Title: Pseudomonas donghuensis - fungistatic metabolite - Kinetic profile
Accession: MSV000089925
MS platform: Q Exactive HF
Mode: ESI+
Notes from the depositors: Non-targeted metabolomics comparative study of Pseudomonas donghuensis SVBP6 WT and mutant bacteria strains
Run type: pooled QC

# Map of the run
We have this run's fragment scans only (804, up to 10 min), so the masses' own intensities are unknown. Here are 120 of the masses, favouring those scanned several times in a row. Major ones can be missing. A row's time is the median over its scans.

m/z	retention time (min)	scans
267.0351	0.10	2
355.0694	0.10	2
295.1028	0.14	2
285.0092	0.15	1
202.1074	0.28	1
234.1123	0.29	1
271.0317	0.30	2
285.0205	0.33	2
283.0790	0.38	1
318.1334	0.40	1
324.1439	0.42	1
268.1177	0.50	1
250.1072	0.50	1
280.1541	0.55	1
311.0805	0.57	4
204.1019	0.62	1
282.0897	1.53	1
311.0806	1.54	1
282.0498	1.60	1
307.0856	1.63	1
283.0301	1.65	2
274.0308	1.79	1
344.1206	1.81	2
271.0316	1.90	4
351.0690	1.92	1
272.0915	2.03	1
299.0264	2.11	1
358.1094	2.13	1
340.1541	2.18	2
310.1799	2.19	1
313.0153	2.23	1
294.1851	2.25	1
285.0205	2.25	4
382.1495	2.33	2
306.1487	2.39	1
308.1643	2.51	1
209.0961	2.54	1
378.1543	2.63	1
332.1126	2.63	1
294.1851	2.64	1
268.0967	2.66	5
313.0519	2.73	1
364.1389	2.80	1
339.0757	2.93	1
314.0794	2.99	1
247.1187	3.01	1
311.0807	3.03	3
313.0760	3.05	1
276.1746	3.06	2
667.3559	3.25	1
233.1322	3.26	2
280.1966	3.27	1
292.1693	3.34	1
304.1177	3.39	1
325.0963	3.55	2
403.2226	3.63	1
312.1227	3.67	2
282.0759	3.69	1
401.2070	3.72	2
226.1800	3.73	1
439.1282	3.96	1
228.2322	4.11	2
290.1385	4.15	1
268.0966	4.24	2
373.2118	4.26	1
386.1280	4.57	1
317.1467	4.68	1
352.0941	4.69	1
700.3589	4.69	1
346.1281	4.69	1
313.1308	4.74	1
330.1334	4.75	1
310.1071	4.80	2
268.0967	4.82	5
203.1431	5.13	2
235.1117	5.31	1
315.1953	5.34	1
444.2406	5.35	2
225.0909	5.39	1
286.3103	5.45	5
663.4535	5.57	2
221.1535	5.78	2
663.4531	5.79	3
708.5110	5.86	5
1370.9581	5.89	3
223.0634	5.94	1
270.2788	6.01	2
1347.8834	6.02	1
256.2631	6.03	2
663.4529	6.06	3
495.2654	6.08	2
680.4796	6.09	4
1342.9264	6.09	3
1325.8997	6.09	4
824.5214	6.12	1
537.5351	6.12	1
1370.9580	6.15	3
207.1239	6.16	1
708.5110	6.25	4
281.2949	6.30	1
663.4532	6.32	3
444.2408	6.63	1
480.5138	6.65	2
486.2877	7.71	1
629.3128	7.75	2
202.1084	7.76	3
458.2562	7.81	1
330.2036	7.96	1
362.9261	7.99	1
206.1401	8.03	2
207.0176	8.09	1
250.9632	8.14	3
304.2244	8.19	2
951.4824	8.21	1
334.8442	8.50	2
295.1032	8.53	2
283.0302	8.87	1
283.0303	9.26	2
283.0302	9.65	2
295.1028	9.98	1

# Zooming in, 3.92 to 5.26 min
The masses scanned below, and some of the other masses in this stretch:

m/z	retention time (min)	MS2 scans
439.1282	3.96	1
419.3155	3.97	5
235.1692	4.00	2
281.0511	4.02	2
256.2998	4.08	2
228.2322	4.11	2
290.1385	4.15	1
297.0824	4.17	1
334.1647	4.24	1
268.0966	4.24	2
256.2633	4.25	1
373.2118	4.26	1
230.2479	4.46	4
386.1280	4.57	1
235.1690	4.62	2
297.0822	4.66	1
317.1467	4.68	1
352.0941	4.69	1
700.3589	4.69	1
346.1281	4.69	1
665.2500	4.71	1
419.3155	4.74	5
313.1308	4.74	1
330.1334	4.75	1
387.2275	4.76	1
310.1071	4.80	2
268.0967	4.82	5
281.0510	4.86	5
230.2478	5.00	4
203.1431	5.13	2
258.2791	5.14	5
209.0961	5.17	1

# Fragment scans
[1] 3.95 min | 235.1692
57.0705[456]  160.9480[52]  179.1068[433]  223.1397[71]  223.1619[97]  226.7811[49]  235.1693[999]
Tentatively 3,5-Ditert-butyl-4-hydroxybenzaldehyde, CC(C)(C)c1cc(C=O)cc(C(C)(C)C)c1O (C15H22O2, [M+H]+).
Peaks:
  57.0705 C4H9+
  179.1068 C11H15O2+ loss of C4H8
  235.1693 C15H23O2+ precursor
Ranked candidates for C15H22O2 [M+H]+:
  0.58 3,5-Ditert-butyl-4-hydroxybenzaldehyde, CC(C)(C)c1cc(C=O)cc(C(C)(C)C)c1O
  0.13 3,5-Di-tert-butylsalicylaldehyde, CC(C)(C)c1cc(C=O)c(O)c(C(C)(C)C)c1
  0.29 none of these

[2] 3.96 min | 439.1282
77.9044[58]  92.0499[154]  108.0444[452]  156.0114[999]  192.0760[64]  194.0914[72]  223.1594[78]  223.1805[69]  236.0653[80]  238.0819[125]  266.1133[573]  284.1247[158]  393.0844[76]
C18H23N4O7S+; most likely C18H22N4O7S as [M+H]+. No structure assigned. Likely class: Benzene and substituted derivatives.
Peaks:
  92.0499 C6H6N+
  108.0444 C6H6NO+
  156.0114 C6H6NO2S+
  192.0760 C9H10N3O2+
  238.0819 C10H12N3O4+
  266.1133 C12H16N3O4+
  284.1247 C12H18N3O5+

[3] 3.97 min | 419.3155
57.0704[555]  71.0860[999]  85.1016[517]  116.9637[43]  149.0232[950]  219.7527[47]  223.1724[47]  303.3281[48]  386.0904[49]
C26H43O4+; most likely C26H42O4 as [M+H]+. No structure assigned. Likely class: Benzene and substituted derivatives.
Peaks:
  57.0704 C4H9+
  71.0860 C5H11+
  85.1016 C6H13+
  149.0232 C8H5O3+

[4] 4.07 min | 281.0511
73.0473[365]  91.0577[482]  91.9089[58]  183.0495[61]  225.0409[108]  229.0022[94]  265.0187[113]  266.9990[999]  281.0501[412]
Reads as siloxane background ion.

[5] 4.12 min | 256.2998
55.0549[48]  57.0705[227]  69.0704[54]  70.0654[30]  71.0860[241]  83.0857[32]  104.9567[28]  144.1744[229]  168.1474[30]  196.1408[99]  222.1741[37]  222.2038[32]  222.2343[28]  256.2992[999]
Ion formula C17H38N+; adduct and structure open. Likely class: Organonitrogen compounds.
Peaks:
  55.0549 C4H7+
  57.0705 C4H9+
  69.0704 C5H9+
  71.0860 C5H11+
  83.0857 C6H11+
  144.1744 C9H22N+
  256.2992 C17H38N+ precursor

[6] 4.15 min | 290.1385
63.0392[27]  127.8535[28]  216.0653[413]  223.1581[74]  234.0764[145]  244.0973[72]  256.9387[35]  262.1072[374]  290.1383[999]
C16H20NO4+; most likely C16H19NO4 as [M+H]+. No structure assigned.
Peaks:
  216.0653 C12H10NO3+ loss of C4H10O
  234.0764 C12H12NO4+ loss of C4H8
  244.0973 C14H14NO3+ loss of C2H6O
  262.1072 C14H16NO4+ loss of C2H4
  290.1383 C16H20NO4+ precursor

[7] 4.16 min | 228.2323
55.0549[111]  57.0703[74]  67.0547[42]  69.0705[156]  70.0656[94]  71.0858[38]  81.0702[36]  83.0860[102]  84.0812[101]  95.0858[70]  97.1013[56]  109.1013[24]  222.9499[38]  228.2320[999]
C14H30NO+; most likely C14H29NO as [M+H]+. No structure assigned.
Peaks:
  55.0549 C4H7+
  57.0703 C4H9+
  67.0547 C5H7+
  69.0705 C5H9+
  70.0656 C4H8N+
  71.0858 C5H11+
  81.0702 C6H9+
  83.0860 C6H11+
  84.0812 C5H10N+
  95.0858 C7H11+
  97.1013 C7H13+
  109.1013 C8H13+
  228.2320 C14H30NO+ precursor

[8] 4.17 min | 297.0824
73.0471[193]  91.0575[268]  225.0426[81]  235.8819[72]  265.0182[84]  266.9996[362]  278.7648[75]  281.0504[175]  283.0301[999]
Reads as iron adduct ion (FeC10H25O4S+).

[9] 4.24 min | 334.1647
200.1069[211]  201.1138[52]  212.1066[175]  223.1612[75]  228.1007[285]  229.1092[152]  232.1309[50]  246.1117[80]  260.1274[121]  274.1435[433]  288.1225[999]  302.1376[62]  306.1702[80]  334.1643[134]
C18H24NO5+; most likely C18H23NO5 as [M+H]+. No structure assigned.
Peaks:
  200.1069 C13H14NO+
  212.1066 C14H14NO+
  229.1092 C14H15NO2+•
  246.1117 C14H16NO3+ loss of C4H8O2
  260.1274 C15H18NO3+ loss of C3H6O2
  274.1435 C16H20NO3+ loss of C2H4O2
  288.1225 C16H18NO4+ loss of C2H6O
  306.1702 C17H24NO4+ loss of CO
  334.1643 C18H24NO5+ precursor

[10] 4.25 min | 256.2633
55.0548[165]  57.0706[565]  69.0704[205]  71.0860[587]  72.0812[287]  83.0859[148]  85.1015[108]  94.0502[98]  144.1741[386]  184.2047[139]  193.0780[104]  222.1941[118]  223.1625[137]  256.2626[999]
C16H34NO+; most likely C16H33NO as [M+H]+. No structure assigned.
Peaks:
  55.0548 C4H7+
  57.0706 C4H9+
  69.0704 C5H9+
  71.0860 C5H11+
  72.0812 C4H10N+
  83.0859 C6H11+
  85.1015 C6H13+
  144.1741 C9H22N+
  256.2626 C16H34NO+ precursor

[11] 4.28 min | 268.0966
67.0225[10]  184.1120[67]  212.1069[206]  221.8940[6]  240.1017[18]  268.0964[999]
Ion formula C16H14NO3+; adduct and structure open. Likely class: Coumarins and derivatives.
Peaks:
  184.1120 C13H14N+ loss of C3O3
  212.1069 C14H14NO+ loss of C2O2
  240.1017 C15H14NO2+ loss of CO
  268.0964 C16H14NO3+ precursor

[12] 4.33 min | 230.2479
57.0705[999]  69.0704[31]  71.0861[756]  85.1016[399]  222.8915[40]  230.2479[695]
Ion formula C14H32NO+; adduct and structure open.
Peaks:
  57.0705 C4H9+
  71.0861 C5H11+
  85.1016 C6H13+
  230.2479 C14H32NO+ precursor

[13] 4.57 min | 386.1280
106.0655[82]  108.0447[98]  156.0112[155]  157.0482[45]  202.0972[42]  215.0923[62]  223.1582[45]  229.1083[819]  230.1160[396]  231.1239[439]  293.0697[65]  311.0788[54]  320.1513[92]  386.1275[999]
Level 3: related to the [M+H]+ ion of Sulfapyrazole, Cc1cc(NS(=O)(=O)c2ccc(N)cc2)n(-c2ccccc2)n1, with +C2H3NO (+57.0215 Da). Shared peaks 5, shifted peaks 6. Ion C18H20N5O3S+, neutral C18H19N5O3S. The scaffold is a hypothesis.
Peaks:
  106.0655 C7H8N+
  108.0447 C6H6NO+
  156.0112 C6H6NO2S+
  202.0972 C11H12N3O+
  215.0923 C11H11N4O+
  229.1083 C12H13N4O+
  230.1160 C12H14N4O+•
  231.1239 C12H15N4O+
  293.0697 C12H13N4O3S+ loss of C6H7N
  386.1275 C18H20N5O3S+ precursor

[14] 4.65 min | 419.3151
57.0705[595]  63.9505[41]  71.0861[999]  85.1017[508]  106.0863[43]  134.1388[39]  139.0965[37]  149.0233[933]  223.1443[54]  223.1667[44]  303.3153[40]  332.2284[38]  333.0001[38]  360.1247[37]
C26H43O4+; most likely C26H42O4 as [M+H]+. No structure assigned. Likely class: Benzene and substituted derivatives.
Peaks:
  57.0705 C4H9+
  71.0861 C5H11+
  85.1017 C6H13+
  149.0233 C8H5O3+

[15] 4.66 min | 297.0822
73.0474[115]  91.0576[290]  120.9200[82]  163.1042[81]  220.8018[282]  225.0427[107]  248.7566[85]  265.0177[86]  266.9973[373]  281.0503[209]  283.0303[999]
Reads as iron adduct ion (FeC10H25O4S+).

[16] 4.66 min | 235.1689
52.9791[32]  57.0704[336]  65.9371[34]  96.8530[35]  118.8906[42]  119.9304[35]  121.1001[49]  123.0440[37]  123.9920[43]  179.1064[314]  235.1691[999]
Tentatively 3,5-Ditert-butyl-4-hydroxybenzaldehyde, CC(C)(C)c1cc(C=O)cc(C(C)(C)C)c1O (C15H22O2, [M+H]+). This scan alone may not settle the call.
Peaks:
  57.0704 C4H9+
  123.0440 C7H7O2+
  179.1064 C11H15O2+ loss of C4H8
  235.1691 C15H23O2+ precursor
Ranked candidates for C15H22O2 [M+H]+:
  0.56 3,5-Ditert-butyl-4-hydroxybenzaldehyde, CC(C)(C)c1cc(C=O)cc(C(C)(C)C)c1O
  0.11 3,5-Di-tert-butylsalicylaldehyde, CC(C)(C)c1cc(C=O)c(O)c(C(C)(C)C)c1
  0.33 none of these

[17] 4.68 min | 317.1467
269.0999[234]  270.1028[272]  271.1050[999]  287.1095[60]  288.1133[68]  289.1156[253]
Mass differences fit C2H4 to 289.1156, C2H6O to 271.1050. No confident formula. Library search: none.

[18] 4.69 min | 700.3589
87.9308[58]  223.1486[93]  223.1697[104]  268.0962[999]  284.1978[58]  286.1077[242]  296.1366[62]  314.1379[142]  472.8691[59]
Candidate ion formulas, none certain: C43H49F3NO4+ 0.84; C40H50N3O8+ 0.11. If right, neutral C43H48F3NO4, [M+H]+. Assuming C43H49F3NO4+: assigned product ions: 314.1379 C18H20NO4+, 286.1077 C16H16NO4+, 268.0962 C16H14NO3+. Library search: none.

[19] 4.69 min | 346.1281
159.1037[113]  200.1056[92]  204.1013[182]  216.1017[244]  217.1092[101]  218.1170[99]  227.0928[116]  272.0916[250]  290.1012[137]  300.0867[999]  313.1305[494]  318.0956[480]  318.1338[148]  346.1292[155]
Ion formula probably C18H20NO6+.
Peaks:
  159.1037 C11H13N+•
  204.1013 C12H14NO2+
  216.1017 C13H14NO2+
  217.1092 C13H15NO2+•
  218.1170 C13H16NO2+
  272.0916 C15H14NO4+ loss of C3H6O2
  300.0867 C16H14NO5+ loss of C2H6O
  318.1338 C17H20NO5+ loss of CO
  346.1292 C18H20NO6+ precursor

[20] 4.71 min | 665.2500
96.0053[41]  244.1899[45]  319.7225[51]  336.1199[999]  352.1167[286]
Candidate ion formulas, none certain: C26H41N4O16+ 0.13. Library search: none.

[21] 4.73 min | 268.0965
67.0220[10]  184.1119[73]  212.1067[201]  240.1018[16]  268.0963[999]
Ion formula C16H14NO3+; adduct and structure open. Likely class: Coumarins and derivatives.
Peaks:
  184.1119 C13H14N+ loss of C3O3
  212.1067 C14H14NO+ loss of C2O2
  240.1018 C15H14NO2+ loss of CO
  268.0963 C16H14NO3+ precursor

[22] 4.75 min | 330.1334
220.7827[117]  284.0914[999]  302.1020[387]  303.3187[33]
C18H20NO5+; most likely C18H19NO5 as [M+H]+. No structure assigned.
Peaks:
  284.0914 C16H14NO4+ loss of C2H6O
  302.1020 C16H16NO5+ loss of C2H4
Ranked candidates for C18H19NO5 [M+H]+:
  0.14 ethyl 3-[(3,5-dimethoxybenzoyl)amino]benzoate, CCOC(=O)c1cccc(NC(=O)c2cc(OC)cc(OC)c2)c1
  0.86 none of these

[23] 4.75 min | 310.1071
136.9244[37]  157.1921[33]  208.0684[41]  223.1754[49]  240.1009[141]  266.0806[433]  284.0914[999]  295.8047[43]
Ion formula probably C18H16NO4+. This scan alone may not settle the call.
Peaks:
  266.0806 C16H12NO3+ loss of C2H4O
  284.0914 C16H14NO4+ loss of C2H2
Ranked candidates for C18H15NO4 [M+H]+:
  0.07 ethyl 4-(1,3-dioxo-4H-isoquinolin-2-yl)benzoate, CCOC(=O)c1ccc(N2C(=O)Cc3ccccc3C2=O)cc1
  0.03 ethyl 2-(4-hydroxyphenyl)-4-oxoquinoline-1-carboxylate, CCOC(=O)n1c(-c2ccc(O)cc2)cc(=O)c2ccccc21
  0.03 ethyl N-(2-oxo-3-phenylchromen-7-yl)carbamate, CCOC(=O)Nc1ccc2cc(-c3ccccc3)c(=O)oc2c1
  0.87 none of these

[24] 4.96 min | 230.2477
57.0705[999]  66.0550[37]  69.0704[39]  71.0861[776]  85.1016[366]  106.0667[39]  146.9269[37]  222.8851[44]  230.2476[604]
Ion formula C14H32NO+; adduct and structure open.
Peaks:
  57.0705 C4H9+
  71.0861 C5H11+
  85.1016 C6H13+
  230.2476 C14H32NO+ precursor

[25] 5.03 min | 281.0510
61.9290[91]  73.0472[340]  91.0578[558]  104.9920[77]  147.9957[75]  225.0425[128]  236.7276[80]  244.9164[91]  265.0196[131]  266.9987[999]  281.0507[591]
Reads as siloxane background ion.

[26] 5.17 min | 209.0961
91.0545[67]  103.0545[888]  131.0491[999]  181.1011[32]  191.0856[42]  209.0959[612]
C15H13O+; most likely C15H12O as [M+H]+. No structure assigned.
Peaks:
  91.0545 C7H7+
  103.0545 C8H7+
  131.0491 C9H7O+ loss of C6H6
  191.0856 C15H11+ loss of H2O
  209.0959 C15H13O+ precursor
Ranked candidates for C15H12O [M+H]+:
  0.09 Chalcone, O=C(C=Cc1ccccc1)c1ccccc1
  0.08 3,3-diphenylprop-1-en-1-one, O=C=CC(c1ccccc1)c1ccccc1
  0.83 none of these

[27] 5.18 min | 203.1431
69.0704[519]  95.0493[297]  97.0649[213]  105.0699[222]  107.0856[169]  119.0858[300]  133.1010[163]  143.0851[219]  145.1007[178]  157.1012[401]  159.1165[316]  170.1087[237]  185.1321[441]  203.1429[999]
Ion formula C14H19O+; adduct and structure open.
Peaks:
  69.0704 C5H9+
  95.0493 C6H7O+
  97.0649 C6H9O+
  105.0699 C8H9+ loss of C6H10O
  107.0856 C8H11+ loss of C6H8O
  119.0858 C9H11+ loss of C5H8O
  133.1010 C10H13+ loss of C4H6O
  143.0851 C11H11+ loss of C3H8O
  145.1007 C11H13+ loss of C3H6O
  157.1012 C12H13+ loss of C2H6O
  159.1165 C12H15+ loss of C2H4O
  170.1087 C13H14+•
  185.1321 C14H17+ loss of H2O
  203.1429 C14H19O+ precursor

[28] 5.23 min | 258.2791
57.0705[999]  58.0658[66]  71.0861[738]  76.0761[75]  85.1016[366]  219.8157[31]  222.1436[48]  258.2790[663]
Ion formula C16H36NO+; adduct and structure open.
Peaks:
  57.0705 C4H9+
  58.0658 C3H8N+
  71.0861 C5H11+
  76.0761 C3H10NO+
  85.1016 C6H13+
  258.2790 C16H36NO+ precursor

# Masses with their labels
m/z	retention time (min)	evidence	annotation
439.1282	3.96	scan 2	probably C18H22N4O7S [M+H]+
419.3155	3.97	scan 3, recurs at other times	probably C26H42O4 [M+H]+ (perhaps background, or a peak's tail)
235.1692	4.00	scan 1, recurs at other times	tentatively 3,5-Ditert-butyl-4-hydroxybenzaldehyde, C15H22O2 [M+H]+, usually a lab contaminant (perhaps background, or a peak's tail)
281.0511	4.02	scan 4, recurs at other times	probably a siloxane background ion (perhaps background, or a peak's tail)
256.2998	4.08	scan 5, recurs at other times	C17H38N+ (perhaps background, or a peak's tail)
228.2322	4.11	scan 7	probably C14H29NO [M+H]+
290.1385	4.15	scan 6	probably C16H19NO4 [M+H]+
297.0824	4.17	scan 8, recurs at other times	probably an iron adduct ion (perhaps background, or a peak's tail)
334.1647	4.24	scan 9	probably C18H23NO5 [M+H]+
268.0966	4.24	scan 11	C16H14NO3+
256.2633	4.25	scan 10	probably C16H33NO [M+H]+
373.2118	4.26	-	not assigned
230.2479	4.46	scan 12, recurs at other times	C14H32NO+ (perhaps background, or a peak's tail)
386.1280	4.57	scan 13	probably C18H19N5O3S [M+H]+
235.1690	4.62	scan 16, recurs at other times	tentatively 3,5-Ditert-butyl-4-hydroxybenzaldehyde, C15H22O2 [M+H]+, usually a lab contaminant (perhaps background, or a peak's tail)
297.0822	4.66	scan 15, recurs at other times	probably an iron adduct ion (perhaps background, or a peak's tail)
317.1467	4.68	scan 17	not assigned
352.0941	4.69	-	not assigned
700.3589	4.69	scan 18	not assigned
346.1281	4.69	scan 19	tentatively C18H20NO6+
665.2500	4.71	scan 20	not assigned
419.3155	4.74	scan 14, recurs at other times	probably C26H42O4 [M+H]+ (perhaps background, or a peak's tail)
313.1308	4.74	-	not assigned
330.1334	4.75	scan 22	probably C18H19NO5 [M+H]+
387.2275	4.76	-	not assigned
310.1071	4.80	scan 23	tentatively C18H16NO4+
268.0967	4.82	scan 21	C16H14NO3+
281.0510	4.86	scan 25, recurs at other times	probably a siloxane background ion (perhaps background, or a peak's tail)
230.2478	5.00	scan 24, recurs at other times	C14H32NO+ (perhaps background, or a peak's tail)
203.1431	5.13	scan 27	C14H19O+
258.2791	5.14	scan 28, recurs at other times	C16H36NO+ (perhaps background, or a peak's tail)
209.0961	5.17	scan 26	probably C15H12O [M+H]+